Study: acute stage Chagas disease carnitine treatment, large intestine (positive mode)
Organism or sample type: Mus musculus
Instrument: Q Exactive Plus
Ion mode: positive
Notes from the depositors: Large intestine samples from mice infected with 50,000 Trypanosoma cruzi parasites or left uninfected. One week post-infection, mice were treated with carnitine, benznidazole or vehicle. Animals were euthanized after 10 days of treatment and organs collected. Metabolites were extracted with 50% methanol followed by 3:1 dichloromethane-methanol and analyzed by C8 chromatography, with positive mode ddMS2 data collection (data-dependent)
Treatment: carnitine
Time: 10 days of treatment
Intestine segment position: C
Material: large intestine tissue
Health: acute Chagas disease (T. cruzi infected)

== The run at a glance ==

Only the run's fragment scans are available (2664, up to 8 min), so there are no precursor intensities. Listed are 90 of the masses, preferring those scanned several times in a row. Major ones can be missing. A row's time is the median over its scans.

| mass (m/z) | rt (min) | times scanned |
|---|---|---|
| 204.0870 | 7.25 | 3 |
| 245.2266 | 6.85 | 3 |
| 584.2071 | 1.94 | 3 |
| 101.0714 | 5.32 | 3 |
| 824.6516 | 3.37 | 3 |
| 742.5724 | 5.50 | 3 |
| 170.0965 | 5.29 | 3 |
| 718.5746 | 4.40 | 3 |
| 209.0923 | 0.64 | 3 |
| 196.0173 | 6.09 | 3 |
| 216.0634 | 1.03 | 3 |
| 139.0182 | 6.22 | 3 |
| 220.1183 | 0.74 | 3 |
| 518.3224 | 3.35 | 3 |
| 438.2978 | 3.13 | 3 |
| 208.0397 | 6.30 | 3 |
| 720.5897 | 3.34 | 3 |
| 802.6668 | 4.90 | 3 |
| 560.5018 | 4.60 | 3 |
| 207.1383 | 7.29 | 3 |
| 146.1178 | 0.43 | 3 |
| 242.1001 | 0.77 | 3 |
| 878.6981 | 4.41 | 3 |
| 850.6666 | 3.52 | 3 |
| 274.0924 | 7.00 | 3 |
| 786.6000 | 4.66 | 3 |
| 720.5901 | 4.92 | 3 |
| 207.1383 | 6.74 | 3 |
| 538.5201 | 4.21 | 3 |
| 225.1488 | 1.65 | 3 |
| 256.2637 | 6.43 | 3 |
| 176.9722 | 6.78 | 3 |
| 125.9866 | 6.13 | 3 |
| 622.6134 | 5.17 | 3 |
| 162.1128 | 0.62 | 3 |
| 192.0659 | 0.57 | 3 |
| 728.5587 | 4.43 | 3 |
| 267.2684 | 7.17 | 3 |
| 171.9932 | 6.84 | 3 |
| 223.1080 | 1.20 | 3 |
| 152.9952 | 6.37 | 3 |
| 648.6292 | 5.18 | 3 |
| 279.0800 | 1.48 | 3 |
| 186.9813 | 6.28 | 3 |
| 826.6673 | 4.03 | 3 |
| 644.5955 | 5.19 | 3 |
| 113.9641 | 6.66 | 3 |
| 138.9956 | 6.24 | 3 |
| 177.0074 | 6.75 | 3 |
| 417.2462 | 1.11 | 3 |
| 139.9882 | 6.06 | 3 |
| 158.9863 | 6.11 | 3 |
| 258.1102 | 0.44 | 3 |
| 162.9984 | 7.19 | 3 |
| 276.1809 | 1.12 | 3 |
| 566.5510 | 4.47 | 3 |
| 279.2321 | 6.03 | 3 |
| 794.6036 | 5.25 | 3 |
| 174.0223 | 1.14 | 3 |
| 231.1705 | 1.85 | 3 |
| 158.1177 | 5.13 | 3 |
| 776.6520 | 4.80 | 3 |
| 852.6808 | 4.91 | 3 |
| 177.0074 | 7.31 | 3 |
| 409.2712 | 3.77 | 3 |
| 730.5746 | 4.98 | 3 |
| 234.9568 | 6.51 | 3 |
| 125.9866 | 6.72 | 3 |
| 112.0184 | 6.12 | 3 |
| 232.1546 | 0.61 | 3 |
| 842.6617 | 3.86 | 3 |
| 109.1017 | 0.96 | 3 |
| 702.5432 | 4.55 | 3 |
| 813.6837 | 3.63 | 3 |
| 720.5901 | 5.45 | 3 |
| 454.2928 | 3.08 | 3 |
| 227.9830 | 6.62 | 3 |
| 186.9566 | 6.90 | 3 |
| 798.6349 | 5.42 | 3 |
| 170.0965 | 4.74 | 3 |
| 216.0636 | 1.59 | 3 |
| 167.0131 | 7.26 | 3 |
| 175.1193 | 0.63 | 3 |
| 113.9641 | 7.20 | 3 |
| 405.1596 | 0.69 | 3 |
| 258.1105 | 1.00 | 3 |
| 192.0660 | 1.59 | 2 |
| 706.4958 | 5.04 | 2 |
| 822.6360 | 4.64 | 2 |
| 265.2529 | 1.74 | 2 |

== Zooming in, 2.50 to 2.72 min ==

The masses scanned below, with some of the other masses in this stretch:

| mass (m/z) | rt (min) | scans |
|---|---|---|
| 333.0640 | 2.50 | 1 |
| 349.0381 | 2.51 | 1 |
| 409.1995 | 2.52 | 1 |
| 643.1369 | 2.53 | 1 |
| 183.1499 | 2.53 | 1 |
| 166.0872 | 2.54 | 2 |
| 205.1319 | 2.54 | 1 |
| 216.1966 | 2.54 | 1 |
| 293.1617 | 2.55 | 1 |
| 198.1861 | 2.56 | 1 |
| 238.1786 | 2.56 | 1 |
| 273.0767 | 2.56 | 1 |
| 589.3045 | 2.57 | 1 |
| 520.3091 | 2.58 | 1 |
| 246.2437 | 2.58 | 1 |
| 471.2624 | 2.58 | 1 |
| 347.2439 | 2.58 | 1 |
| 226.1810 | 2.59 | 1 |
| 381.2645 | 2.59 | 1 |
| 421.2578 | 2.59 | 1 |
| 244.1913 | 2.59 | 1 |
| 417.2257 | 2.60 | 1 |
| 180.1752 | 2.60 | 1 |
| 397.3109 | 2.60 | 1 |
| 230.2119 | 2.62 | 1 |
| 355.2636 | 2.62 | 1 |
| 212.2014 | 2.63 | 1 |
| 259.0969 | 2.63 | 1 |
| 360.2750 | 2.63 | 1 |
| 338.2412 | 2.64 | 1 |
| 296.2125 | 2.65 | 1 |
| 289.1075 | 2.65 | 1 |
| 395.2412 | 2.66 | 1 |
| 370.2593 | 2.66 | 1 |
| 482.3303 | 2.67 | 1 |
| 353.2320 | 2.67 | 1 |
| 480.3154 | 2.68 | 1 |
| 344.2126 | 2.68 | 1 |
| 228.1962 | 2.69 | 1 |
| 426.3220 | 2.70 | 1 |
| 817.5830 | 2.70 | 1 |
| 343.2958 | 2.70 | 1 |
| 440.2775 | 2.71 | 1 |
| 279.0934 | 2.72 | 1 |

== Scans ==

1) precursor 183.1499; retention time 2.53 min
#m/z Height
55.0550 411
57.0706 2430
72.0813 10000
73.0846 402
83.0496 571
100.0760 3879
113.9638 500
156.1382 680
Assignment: The ion is C10H19N2O+. (p = 1.00).
Assigned peaks:
  156.1382 C9H18NO+ (loss of HCN)
  100.0760 C5H10NO+ (loss of C5H9N)
  83.0496 C5H7O+
  72.0813 C4H10N+
  57.0706 C4H9+
  55.0550 C4H7+

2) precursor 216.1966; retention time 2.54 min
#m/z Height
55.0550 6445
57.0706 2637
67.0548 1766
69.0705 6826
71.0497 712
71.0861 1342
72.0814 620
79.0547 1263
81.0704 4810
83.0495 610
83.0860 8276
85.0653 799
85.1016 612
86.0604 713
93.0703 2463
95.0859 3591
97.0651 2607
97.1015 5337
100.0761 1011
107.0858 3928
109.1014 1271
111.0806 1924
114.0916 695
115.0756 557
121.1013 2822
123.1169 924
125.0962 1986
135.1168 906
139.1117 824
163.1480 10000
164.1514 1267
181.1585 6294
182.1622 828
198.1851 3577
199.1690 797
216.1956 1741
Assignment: The ion is C12H26NO2+. (p = 1.00).
Assigned peaks:
  216.1956 precursor
  199.1690 C12H23O2+ (loss of NH3)
  198.1851 C12H24NO+ (loss of H2O)
  181.1585 C12H21O+ (loss of H2O + NH3)
  163.1480 C12H19+ (loss of 2 H2O + NH3)
  139.1117 C9H15O+
  135.1168 C10H15+
  123.1169 C9H15+
  121.1013 C9H13+
  115.0756 C6H11O2+
  111.0806 C7H11O+
  109.1014 C8H13+
  107.0858 C8H11+
  97.1015 C7H13+
  97.0651 C6H9O+
  95.0859 C7H11+
  93.0703 C7H9+
  85.1016 C6H13+
  85.0653 C5H9O+
  83.0860 C6H11+
  83.0495 C5H7O+
  81.0704 C6H9+
  79.0547 C6H7+
  71.0861 C5H11+
  71.0497 C4H7O+
  69.0705 C5H9+
  67.0548 C5H7+
  57.0706 C4H9+
  55.0550 C4H7+

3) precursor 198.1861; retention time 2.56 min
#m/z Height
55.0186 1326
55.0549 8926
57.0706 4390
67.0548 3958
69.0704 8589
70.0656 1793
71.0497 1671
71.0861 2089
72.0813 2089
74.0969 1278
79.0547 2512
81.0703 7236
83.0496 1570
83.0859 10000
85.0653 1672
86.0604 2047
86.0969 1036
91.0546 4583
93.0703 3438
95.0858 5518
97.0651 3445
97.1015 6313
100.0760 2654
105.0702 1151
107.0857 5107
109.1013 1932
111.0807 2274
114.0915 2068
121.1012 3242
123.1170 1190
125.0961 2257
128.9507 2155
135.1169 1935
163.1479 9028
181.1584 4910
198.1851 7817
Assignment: The ion is C12H24NO+. (p = 1.00). Likely class: Fatty Acyls.
Assigned peaks:
  198.1851 precursor
  181.1584 C12H21O+ (loss of NH3)
  163.1479 C12H19+ (loss of H2O + NH3)
  135.1169 C10H15+
  125.0961 C8H13O+ (loss of C4H11N)
  123.1170 C9H15+ (loss of C3H9NO)
  121.1012 C9H13+
  114.0915 C6H12NO+ (loss of C6H12)
  111.0807 C7H11O+ (loss of C5H13N)
  109.1013 C8H13+ (loss of C4H11NO)
  107.0857 C8H11+
  105.0702 C8H9+
  100.0760 C5H10NO+ (loss of C7H14)
  97.1015 C7H13+
  97.0651 C6H9O+
  95.0858 C7H11+
  93.0703 C7H9+
  91.0546 C7H7+
  86.0969 C5H12N+
  86.0604 C4H8NO+
  85.0653 C5H9O+
  83.0859 C6H11+
  83.0496 C5H7O+
  81.0703 C6H9+
  79.0547 C6H7+
  74.0969 C4H12N+
  72.0813 C4H10N+
  71.0861 C5H11+
  71.0497 C4H7O+
  70.0656 C4H8N+
  69.0704 C5H9+
  67.0548 C5H7+
  57.0706 C4H9+
  55.0549 C4H7+
  55.0186 C3H3O+

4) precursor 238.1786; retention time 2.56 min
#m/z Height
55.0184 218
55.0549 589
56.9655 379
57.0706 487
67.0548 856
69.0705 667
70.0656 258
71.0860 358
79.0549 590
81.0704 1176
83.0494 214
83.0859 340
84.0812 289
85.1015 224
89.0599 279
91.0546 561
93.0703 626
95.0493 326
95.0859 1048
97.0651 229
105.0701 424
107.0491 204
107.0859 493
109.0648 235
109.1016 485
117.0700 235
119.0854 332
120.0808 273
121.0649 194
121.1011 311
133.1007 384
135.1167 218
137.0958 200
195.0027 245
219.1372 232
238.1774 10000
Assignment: Best ion formula, uncertain: C12H25NNaO2+. This ion alone may not settle the call. (p = 0.89).
Assigned peaks:
  238.1774 precursor
  137.0958 C9H13O+
  135.1167 C10H15+
  133.1007 C10H13+
  121.1011 C9H13+
  119.0854 C9H11+
  109.1016 C8H13+
  109.0648 C7H9O+
  107.0859 C8H11+
  105.0701 C8H9+
  97.0651 C6H9O+
  95.0859 C7H11+
  95.0493 C6H7O+
  93.0703 C7H9+
  91.0546 C7H7+
  85.1015 C6H13+
  84.0812 C5H10N+
  83.0859 C6H11+
  83.0494 C5H7O+
  81.0704 C6H9+
  79.0549 C6H7+
  71.0860 C5H11+
  70.0656 C4H8N+
  69.0705 C5H9+
  67.0548 C5H7+
  57.0706 C4H9+
  55.0549 C4H7+
  55.0184 C3H3O+

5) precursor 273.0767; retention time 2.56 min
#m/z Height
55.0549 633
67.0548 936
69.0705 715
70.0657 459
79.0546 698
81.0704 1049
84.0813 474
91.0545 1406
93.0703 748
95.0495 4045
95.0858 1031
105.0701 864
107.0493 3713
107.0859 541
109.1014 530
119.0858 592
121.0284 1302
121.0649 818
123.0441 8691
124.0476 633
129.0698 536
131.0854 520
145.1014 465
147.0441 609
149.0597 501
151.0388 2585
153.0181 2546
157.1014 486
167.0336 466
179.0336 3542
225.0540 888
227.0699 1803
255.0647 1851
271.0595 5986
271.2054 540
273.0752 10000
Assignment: Likely formula C15H12O5 ([M+H]+, ion C15H13O5+). (p = 0.92). Likely class: Isoflavonoids.
Candidates for C15H12O5 [M+H]+, with the chance of each:
  BIDD:ER0071, O=C1c2c(O)cc(O)cc2OCC1c1ccc(O)cc1, p=0.52
  6-Hydroxydihydrodaidzein, O=C1c2cc(O)c(O)cc2OCC1c1ccc(O)cc1, p=0.18
  8-Hydroxydihydrodaidzein, O=C1c2ccc(O)c(O)c2OCC1c1ccc(O)cc1, p=0.05
  7,8-dihydroxy-3-(4-hydroxyphenyl)-3,4-dihydrochromen-2-one, O=C1Oc2c(ccc(O)c2O)CC1c1ccc(O)cc1, p=0.04
  other, p=0.21
Assigned peaks:
  273.0752 precursor
  255.0647 C15H11O4+ (loss of H2O)
  227.0699 C14H11O3+ (loss of CH2O2)
  225.0540 C14H9O3+ (loss of CH4O2)
  179.0336 C9H7O4+ (loss of C6H6O)
  167.0336 C8H7O4+
  157.1014 C12H13+
  153.0181 C7H5O4+
  151.0388 C8H7O3+
  149.0597 C9H9O2+
  147.0441 C9H7O2+
  129.0698 C10H9+
  123.0441 C7H7O2+
  121.0649 C8H9O+
  121.0284 C7H5O2+
  107.0493 C7H7O+
  105.0701 C8H9+
  95.0495 C6H7O+
  93.0703 C7H9+
  91.0545 C7H7+
  79.0546 C6H7+
  67.0548 C5H7+
  55.0549 C4H7+

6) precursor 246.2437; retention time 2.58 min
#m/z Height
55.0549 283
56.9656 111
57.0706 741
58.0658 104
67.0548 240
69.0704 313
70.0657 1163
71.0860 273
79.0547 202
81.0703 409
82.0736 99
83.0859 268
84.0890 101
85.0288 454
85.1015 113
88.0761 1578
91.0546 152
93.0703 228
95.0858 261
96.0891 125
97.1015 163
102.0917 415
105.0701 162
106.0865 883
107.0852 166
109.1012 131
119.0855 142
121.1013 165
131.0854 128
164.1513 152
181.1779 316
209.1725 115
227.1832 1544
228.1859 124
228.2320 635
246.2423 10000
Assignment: The ion is C14H32NO2+. (p = 0.99). Likely class: Fatty Acyls.
Assigned peaks:
  246.2423 precursor
  228.2320 C14H30NO+ (loss of H2O)
  121.1013 C9H13+
  109.1012 C8H13+
  107.0852 C8H11+
  97.1015 C7H13+
  95.0858 C7H11+
  93.0703 C7H9+
  85.1015 C6H13+
  83.0859 C6H11+
  81.0703 C6H9+
  79.0547 C6H7+
  71.0860 C5H11+
  69.0704 C5H9+
  67.0548 C5H7+
  57.0706 C4H9+
  55.0549 C4H7+

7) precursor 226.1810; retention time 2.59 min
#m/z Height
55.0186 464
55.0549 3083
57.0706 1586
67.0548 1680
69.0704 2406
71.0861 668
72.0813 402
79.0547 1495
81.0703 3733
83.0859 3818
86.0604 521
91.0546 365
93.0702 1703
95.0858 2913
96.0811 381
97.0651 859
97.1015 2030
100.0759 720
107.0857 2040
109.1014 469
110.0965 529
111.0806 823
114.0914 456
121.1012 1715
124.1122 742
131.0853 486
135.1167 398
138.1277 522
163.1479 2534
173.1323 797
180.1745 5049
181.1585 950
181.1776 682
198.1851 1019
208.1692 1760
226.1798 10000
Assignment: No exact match. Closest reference: FA 13:1;O2 ([M+H-H2O]+ 227.1642), shifted by -0.9840 (+HN -O). 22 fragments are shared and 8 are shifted. That gives C13H24NO2+. Suggests O replaced by NH (such as acid to amide). The scaffold is a hypothesis.
Assigned peaks:
  226.1798 precursor
  181.1585 C12H21O+ (loss of CH3NO)
  180.1745 C12H22N+ (loss of CH2O2)
  163.1479 C12H19+ (loss of CH5NO2)
  138.1277 C9H16N+ (loss of C4H8O2)
  135.1167 C10H15+ (loss of C3H9NO2)
  124.1122 C8H14N+
  121.1012 C9H13+
  114.0914 C6H12NO+
  111.0806 C7H11O+
  110.0965 C7H12N+
  109.1014 C8H13+
  107.0857 C8H11+
  100.0759 C5H10NO+
  97.1015 C7H13+
  97.0651 C6H9O+
  96.0811 C6H10N+
  95.0858 C7H11+
  93.0702 C7H9+
  83.0859 C6H11+
  81.0703 C6H9+
  79.0547 C6H7+
  72.0813 C4H10N+
  71.0861 C5H11+
  69.0704 C5H9+
  67.0548 C5H7+
  57.0706 C4H9+
  55.0549 C4H7+
  55.0186 C3H3O+

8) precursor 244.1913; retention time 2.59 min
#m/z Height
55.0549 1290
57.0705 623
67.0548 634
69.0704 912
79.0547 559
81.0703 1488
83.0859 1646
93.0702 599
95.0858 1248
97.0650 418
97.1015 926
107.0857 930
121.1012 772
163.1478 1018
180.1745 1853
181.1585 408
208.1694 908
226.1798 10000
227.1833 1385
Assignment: Likely formula C13H25NO3 ([M+H]+, ion C13H26NO3+). (p = 0.97). Likely class: Fatty Acyls.
Candidates for C13H25NO3 [M+H]+, with the chance of each:
  13-amino-13-oxotridecanoic acid, NC(=O)CCCCCCCCCCCC(=O)O (in silico), p=0.21
  other, p=0.79
Assigned peaks:
  226.1798 C13H24NO2+ (loss of H2O)
  208.1694 C13H22NO+ (loss of 2 H2O)
  181.1585 C12H21O+ (loss of CH5NO2)
  180.1745 C12H22N+ (loss of CH2O2 + H2O)
  163.1478 C12H19+
  121.1012 C9H13+
  107.0857 C8H11+
  97.1015 C7H13+
  97.0650 C6H9O+
  95.0858 C7H11+
  93.0702 C7H9+
  83.0859 C6H11+
  81.0703 C6H9+
  79.0547 C6H7+
  69.0704 C5H9+
  67.0548 C5H7+
  57.0705 C4H9+
  55.0549 C4H7+

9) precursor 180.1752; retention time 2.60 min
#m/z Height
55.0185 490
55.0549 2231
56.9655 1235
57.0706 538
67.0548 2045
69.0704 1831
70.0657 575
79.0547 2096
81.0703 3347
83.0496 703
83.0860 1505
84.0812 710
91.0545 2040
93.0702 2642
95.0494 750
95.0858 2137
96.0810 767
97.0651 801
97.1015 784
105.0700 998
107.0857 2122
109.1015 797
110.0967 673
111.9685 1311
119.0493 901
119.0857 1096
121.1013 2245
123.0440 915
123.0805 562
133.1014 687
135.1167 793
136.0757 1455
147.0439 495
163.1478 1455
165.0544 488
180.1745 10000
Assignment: The ion is C12H22N+. (p = 1.00).
Assigned peaks:
  180.1745 precursor
  163.1478 C12H19+ (loss of NH3)
  135.1167 C10H15+ (loss of C2H7N)
  121.1013 C9H13+ (loss of C3H9N)
  110.0967 C7H12N+ (loss of C5H10)
  109.1015 C8H13+ (loss of C4H9N)
  107.0857 C8H11+ (loss of C4H11N)
  97.1015 C7H13+ (loss of C5H9N)
  96.0810 C6H10N+ (loss of C6H12)
  95.0858 C7H11+ (loss of C5H11N)
  93.0702 C7H9+ (loss of C5H13N)
  91.0545 C7H7+
  84.0812 C5H10N+ (loss of C7H12)
  83.0860 C6H11+ (loss of C6H11N)
  81.0703 C6H9+ (loss of C6H13N)
  79.0547 C6H7+
  70.0657 C4H8N+
  69.0704 C5H9+
  67.0548 C5H7+
  57.0706 C4H9+
  55.0549 C4H7+

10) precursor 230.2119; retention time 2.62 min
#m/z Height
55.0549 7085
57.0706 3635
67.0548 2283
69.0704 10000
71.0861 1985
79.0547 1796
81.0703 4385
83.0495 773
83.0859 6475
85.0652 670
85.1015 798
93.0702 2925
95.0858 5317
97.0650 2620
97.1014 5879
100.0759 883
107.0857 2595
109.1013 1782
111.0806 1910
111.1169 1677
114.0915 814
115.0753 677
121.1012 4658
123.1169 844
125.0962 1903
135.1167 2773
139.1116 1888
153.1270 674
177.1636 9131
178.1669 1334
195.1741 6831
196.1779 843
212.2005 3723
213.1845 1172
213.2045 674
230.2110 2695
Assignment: Likely formula C13H27NO2 ([M+H]+, ion C13H28NO2+). (p = 0.82). Likely class: Fatty Acyls.
Candidates for C13H27NO2 [M+H]+, with the chance of each:
  NC(=O)CCCCCCCCCCCCO (in silico), p=0.07
  13-amino-tridecanoic acid, NCCCCCCCCCCCCC(=O)O, p=0.05
  12-aminotridecanoic acid, CC(N)CCCCCCCCCCC(=O)O, p=0.05
  other, p=0.83
Assigned peaks:
  230.2110 precursor
  213.1845 C13H25O2+ (loss of NH3)
  212.2005 C13H26NO+ (loss of H2O)
  195.1741 C13H23O+ (loss of H2O + NH3)
  177.1636 C13H21+ (loss of 2 H2O + NH3)
  153.1270 C10H17O+
  135.1167 C10H15+
  125.0962 C8H13O+
  123.1169 C9H15+
  121.1012 C9H13+
  115.0753 C6H11O2+
  114.0915 C6H12NO+
  111.1169 C8H15+
  111.0806 C7H11O+
  109.1013 C8H13+
  107.0857 C8H11+
  100.0759 C5H10NO+
  97.1014 C7H13+
  97.0650 C6H9O+
  95.0858 C7H11+
  93.0702 C7H9+
  85.1015 C6H13+
  85.0652 C5H9O+
  83.0859 C6H11+
  83.0495 C5H7O+
  81.0703 C6H9+
  79.0547 C6H7+
  71.0861 C5H11+
  69.0704 C5H9+
  67.0548 C5H7+
  57.0706 C4H9+
  55.0549 C4H7+

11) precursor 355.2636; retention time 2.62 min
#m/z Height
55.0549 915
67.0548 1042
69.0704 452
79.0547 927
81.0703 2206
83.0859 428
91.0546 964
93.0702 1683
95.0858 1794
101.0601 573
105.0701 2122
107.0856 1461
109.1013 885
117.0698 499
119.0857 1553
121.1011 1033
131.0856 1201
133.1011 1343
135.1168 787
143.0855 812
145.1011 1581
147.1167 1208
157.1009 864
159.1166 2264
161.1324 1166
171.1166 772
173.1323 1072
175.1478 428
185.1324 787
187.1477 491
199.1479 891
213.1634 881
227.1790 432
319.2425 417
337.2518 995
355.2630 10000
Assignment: The ion is C24H35O2+. (p = 1.00). Likely class: Steroids and steroid derivatives. May be an in-source fragment.
Assigned peaks:
  355.2630 precursor
  337.2518 C24H33O+ (loss of H2O)
  319.2425 C24H31+ (loss of 2 H2O)
  227.1790 C17H23+
  213.1634 C16H21+
  199.1479 C15H19+
  187.1477 C14H19+
  185.1324 C14H17+
  175.1478 C13H19+
  173.1323 C13H17+
  171.1166 C13H15+
  161.1324 C12H17+
  159.1166 C12H15+
  157.1009 C12H13+
  147.1167 C11H15+
  145.1011 C11H13+
  143.0855 C11H11+
  135.1168 C10H15+
  133.1011 C10H13+
  131.0856 C10H11+
  121.1011 C9H13+
  119.0857 C9H11+
  117.0698 C9H9+
  109.1013 C8H13+
  107.0856 C8H11+
  105.0701 C8H9+
  101.0601 C5H9O2+
  95.0858 C7H11+
  93.0702 C7H9+
  91.0546 C7H7+
  83.0859 C6H11+
  81.0703 C6H9+
  79.0547 C6H7+
  69.0704 C5H9+
  67.0548 C5H7+
  55.0549 C4H7+

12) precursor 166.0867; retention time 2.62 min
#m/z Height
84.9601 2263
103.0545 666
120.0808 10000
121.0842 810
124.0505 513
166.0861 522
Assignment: Tentative: Phenylalanine (C9H11NO2, [M+H]+), NC(Cc1ccccc1)C(=O)O, or a close isomer. Compound class: Organic acids and derivatives / Carboxylic acids and derivatives.
Assigned peaks:
  166.0861 precursor
  120.0808 C8H10N+ (loss of CH2O2)
  103.0545 C8H7+ (loss of CH5NO2)

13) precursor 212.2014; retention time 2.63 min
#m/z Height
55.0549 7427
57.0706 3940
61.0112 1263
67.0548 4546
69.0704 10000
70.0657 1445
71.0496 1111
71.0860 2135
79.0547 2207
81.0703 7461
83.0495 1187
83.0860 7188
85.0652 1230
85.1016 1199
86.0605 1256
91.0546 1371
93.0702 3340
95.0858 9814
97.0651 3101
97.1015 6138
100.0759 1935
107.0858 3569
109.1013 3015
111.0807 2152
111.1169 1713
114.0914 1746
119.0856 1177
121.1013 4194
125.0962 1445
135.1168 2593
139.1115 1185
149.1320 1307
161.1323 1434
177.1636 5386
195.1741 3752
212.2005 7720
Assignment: Comes out with scan 10, and together they fit one molecule, C13H27NO2, as [M+H]+ there and [M+H-H2O]+ here. That would make the ion C13H26NO+.
Assigned peaks:
  212.2005 precursor
  195.1741 C13H23O+ (loss of NH3)
  177.1636 C13H21+ (loss of H2O + NH3)
  149.1320 C11H17+
  139.1115 C9H15O+ (loss of C4H11N)
  135.1168 C10H15+
  125.0962 C8H13O+ (loss of C5H13N)
  114.0914 C6H12NO+ (loss of C7H14)
  111.1169 C8H15+
  111.0807 C7H11O+
  109.1013 C8H13+
  107.0858 C8H11+
  100.0759 C5H10NO+
  97.1015 C7H13+
  97.0651 C6H9O+
  95.0858 C7H11+
  93.0702 C7H9+
  91.0546 C7H7+
  86.0605 C4H8NO+
  85.1016 C6H13+
  85.0652 C5H9O+
  83.0860 C6H11+
  83.0495 C5H7O+
  81.0703 C6H9+
  79.0547 C6H7+
  71.0860 C5H11+
  71.0496 C4H7O+
  70.0657 C4H8N+
  69.0704 C5H9+
  67.0548 C5H7+
  57.0706 C4H9+
  55.0549 C4H7+

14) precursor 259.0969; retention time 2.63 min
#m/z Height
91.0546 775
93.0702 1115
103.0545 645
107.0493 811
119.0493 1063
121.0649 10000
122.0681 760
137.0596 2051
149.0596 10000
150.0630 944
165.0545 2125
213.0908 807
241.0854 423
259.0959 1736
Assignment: Best structure, with high confidence: O-Desmethylangolensin, CC(C(=O)c1ccc(O)cc1O)c1ccc(O)cc1 (C15H14O4, [M+H]+). (p = 0.95). Likely class: Stilbenes.
Candidates for C15H14O4 [M+H]+, with the chance of each:
  O-Desmethylangolensin, CC(C(=O)c1ccc(O)cc1O)c1ccc(O)cc1, p=0.95
  other, p=0.05
Assigned peaks:
  259.0959 precursor
  241.0854 C15H13O3+ (loss of H2O)
  213.0908 C14H13O2+ (loss of CH2O2)
  165.0545 C9H9O3+ (loss of C6H6O)
  149.0596 C9H9O2+
  137.0596 C8H9O2+
  121.0649 C8H9O+
  119.0493 C8H7O+
  107.0493 C7H7O+
  103.0545 C8H7+
  93.0702 C7H9+
  91.0546 C7H7+ benzyl/tropylium

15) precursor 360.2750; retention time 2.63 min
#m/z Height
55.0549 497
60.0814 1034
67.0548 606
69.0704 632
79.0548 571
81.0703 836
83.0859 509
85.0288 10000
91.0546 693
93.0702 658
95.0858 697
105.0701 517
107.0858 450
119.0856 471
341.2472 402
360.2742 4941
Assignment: Fragments are those of a acylcarnitine. Mass fits CAR 12:0;O, C19H37NO5, as [M+H]+.
Assigned peaks:
  360.2742 precursor
  119.0856 C9H11+
  107.0858 C8H11+
  105.0701 C8H9+
  95.0858 C7H11+
  93.0702 C7H9+
  91.0546 C7H7+
  85.0288 C4H5O2+
  83.0859 C6H11+
  81.0703 C6H9+
  79.0548 C6H7+
  69.0704 C5H9+
  67.0548 C5H7+
  60.0814 C3H10N+
  55.0549 C4H7+

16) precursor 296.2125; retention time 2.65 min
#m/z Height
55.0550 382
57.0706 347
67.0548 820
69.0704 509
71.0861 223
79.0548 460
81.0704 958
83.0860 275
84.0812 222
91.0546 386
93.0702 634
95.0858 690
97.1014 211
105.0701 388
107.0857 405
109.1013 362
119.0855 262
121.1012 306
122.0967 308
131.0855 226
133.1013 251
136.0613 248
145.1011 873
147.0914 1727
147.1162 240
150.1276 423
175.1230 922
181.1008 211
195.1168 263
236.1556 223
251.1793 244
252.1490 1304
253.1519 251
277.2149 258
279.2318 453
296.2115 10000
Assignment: Formula candidates: C19H26N3+, score 0.60. Top candidate: [M+H]+ of C19H25N3. Assuming C19H26N3+: fragments: 252.1490 C16H18N3+, 195.1168 C15H15+, 181.1008 C14H13+, 175.1230 C11H15N2+, 150.1276 C10H16N+, 147.1162 C11H15+, 147.0914 C9H11N2+, 145.1011 C11H13+, 133.1013 C10H13+, 131.0855 C10H11+, 122.0967 C8H12N+, 121.1012 C9H13+, 119.0855 C9H11+, 109.1013 C8H13+, 107.0857 C8H11+, 105.0701 C8H9+, 97.1014 C7H13+, 95.0858 C7H11+, 93.0702 C7H9+, 91.0546 C7H7+, 84.0812 C5H10N+, 83.0860 C6H11+, 81.0704 C6H9+, 79.0548 C6H7+, 71.0861 C5H11+, 69.0704 C5H9+, 67.0548 C5H7+, 57.0706 C4H9+, 55.0550 C4H7+.

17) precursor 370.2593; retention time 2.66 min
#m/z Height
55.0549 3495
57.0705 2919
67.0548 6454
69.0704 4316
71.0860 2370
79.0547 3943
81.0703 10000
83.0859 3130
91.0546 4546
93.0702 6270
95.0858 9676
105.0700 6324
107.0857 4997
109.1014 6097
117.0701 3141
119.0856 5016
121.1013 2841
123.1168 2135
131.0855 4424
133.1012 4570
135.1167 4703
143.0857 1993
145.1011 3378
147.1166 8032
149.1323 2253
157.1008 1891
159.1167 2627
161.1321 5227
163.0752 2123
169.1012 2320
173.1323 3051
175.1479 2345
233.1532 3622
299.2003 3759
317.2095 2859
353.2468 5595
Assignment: Likely formula C20H32O5 ([M+NH4]+, ion C20H36NO5+). (p = 0.83).
Candidates for C20H32O5 [M+NH4]+, with the chance of each:
  Prostaglandin H2, CCCCCC(O)C=CC1C2CC(OO2)C1CC=CCCCC(=O)O, p=0.32
  14-deoxy-17-hydroxyandrographolide, CC1(CO)C(O)CCC2(C)C(CCC3=CCOC3=O)C(CO)CCC12, p=0.08
  CC1CCC2C(C)(CO)C(O)CCC2(C)C12CCC1(COC(=O)C1)O2, p=0.04
  other, p=0.56
Assigned peaks:
  299.2003 C20H27O2+
  175.1479 C13H19+
  173.1323 C13H17+
  169.1012 C13H13+
  163.0752 C10H11O2+
  161.1321 C12H17+
  159.1167 C12H15+
  157.1008 C12H13+
  149.1323 C11H17+
  147.1166 C11H15+
  145.1011 C11H13+
  143.0857 C11H11+
  135.1167 C10H15+
  133.1012 C10H13+
  131.0855 C10H11+
  123.1168 C9H15+
  121.1013 C9H13+
  119.0856 C9H11+
  117.0701 C9H9+
  109.1014 C8H13+
  107.0857 C8H11+
  105.0700 C8H9+
  95.0858 C7H11+
  93.0702 C7H9+
  91.0546 C7H7+
  83.0859 C6H11+
  81.0703 C6H9+
  79.0547 C6H7+
  71.0860 C5H11+
  69.0704 C5H9+
  67.0548 C5H7+
  57.0705 C4H9+
  55.0549 C4H7+

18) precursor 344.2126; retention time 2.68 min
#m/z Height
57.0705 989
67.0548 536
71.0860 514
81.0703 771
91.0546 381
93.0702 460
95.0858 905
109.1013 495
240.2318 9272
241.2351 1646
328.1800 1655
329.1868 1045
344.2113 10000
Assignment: Best ion formula, uncertain: C23H26N3+. This scan alone may not settle the call.

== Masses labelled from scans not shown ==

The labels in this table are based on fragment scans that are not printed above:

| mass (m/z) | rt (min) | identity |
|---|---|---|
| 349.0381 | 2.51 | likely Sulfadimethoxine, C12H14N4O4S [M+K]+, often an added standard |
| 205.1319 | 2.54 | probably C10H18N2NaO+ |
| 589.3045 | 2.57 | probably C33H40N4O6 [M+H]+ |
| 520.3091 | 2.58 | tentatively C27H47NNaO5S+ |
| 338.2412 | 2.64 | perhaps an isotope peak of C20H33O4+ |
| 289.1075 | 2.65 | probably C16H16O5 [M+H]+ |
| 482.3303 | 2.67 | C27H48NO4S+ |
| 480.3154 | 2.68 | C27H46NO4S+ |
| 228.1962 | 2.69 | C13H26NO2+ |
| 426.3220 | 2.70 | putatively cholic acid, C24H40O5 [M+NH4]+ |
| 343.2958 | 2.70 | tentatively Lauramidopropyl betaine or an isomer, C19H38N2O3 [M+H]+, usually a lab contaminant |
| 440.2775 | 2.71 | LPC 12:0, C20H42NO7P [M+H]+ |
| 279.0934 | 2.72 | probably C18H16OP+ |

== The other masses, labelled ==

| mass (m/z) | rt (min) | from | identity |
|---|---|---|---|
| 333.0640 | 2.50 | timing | probably [M+Na]+ of the molecule that gives 349.0381 (likely Sulfadimethoxine), often an added standard |
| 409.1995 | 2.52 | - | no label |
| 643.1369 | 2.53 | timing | probably [2M+Na]+ of the molecule that gives 349.0381 (likely Sulfadimethoxine), often an added standard |
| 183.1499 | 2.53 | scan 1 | C10H19N2O+ |
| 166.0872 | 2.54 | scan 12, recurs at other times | tentatively Phenylalanine or an isomer, C9H11NO2 [M+H]+ (perhaps background, or a peak's tail) |
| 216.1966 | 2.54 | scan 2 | C12H26NO2+ |
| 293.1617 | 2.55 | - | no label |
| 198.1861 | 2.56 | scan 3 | C12H24NO+ |
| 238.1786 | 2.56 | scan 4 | tentatively C12H25NNaO2+ |
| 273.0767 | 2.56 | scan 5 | probably C15H12O5 [M+H]+ |
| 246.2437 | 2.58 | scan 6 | C14H32NO2+ |
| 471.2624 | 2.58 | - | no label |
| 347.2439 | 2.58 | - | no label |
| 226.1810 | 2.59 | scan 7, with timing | probably [M+H-H2O]+ of the molecule that gives 244.1913 (C13H25NO3) |
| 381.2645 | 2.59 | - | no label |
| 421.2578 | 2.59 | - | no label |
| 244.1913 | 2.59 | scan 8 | probably C13H25NO3 [M+H]+ |
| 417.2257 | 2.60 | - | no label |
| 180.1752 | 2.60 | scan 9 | C12H22N+ |
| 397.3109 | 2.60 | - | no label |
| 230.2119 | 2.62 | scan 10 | probably C13H27NO2 [M+H]+ |
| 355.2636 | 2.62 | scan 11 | C24H35O2+ |
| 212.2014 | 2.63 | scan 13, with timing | probably [M+H-H2O]+ of the molecule that gives 230.2119 (C13H27NO2) |
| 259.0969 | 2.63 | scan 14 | O-Desmethylangolensin, C15H14O4 [M+H]+ |
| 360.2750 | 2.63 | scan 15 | CAR 12:0;O, C19H37NO5 [M+H]+ |
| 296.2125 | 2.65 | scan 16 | no label |
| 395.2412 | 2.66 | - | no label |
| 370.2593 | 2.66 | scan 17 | probably C20H32O5 [M+NH4]+ |
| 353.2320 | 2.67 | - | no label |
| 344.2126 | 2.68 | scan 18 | tentatively C23H26N3+ |
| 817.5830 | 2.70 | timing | probably [2M+H]+ of the molecule that gives 426.3220 (putatively cholic acid) |

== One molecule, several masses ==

- At 2.51 min, 3 masses probably come from one molecule, likely Sulfadimethoxine (C12H14N4O4S), often an added standard: 349.0381 [M+K]+, 333.0640 [M+Na]+ and 643.1369 [2M+Na]+.
- At 2.59 min, 2 masses probably come from one molecule, C13H25NO3: 244.1913 [M+H]+ and 226.1810 [M+H-H2O]+.
- At 2.62 min, 2 masses probably come from one molecule, C13H27NO2: 230.2119 [M+H]+ and 212.2014 [M+H-H2O]+.
- At 2.70 min, 2 masses probably come from one molecule, putatively cholic acid (C24H40O5): 426.3220 [M+NH4]+ and 817.5830 [2M+H]+.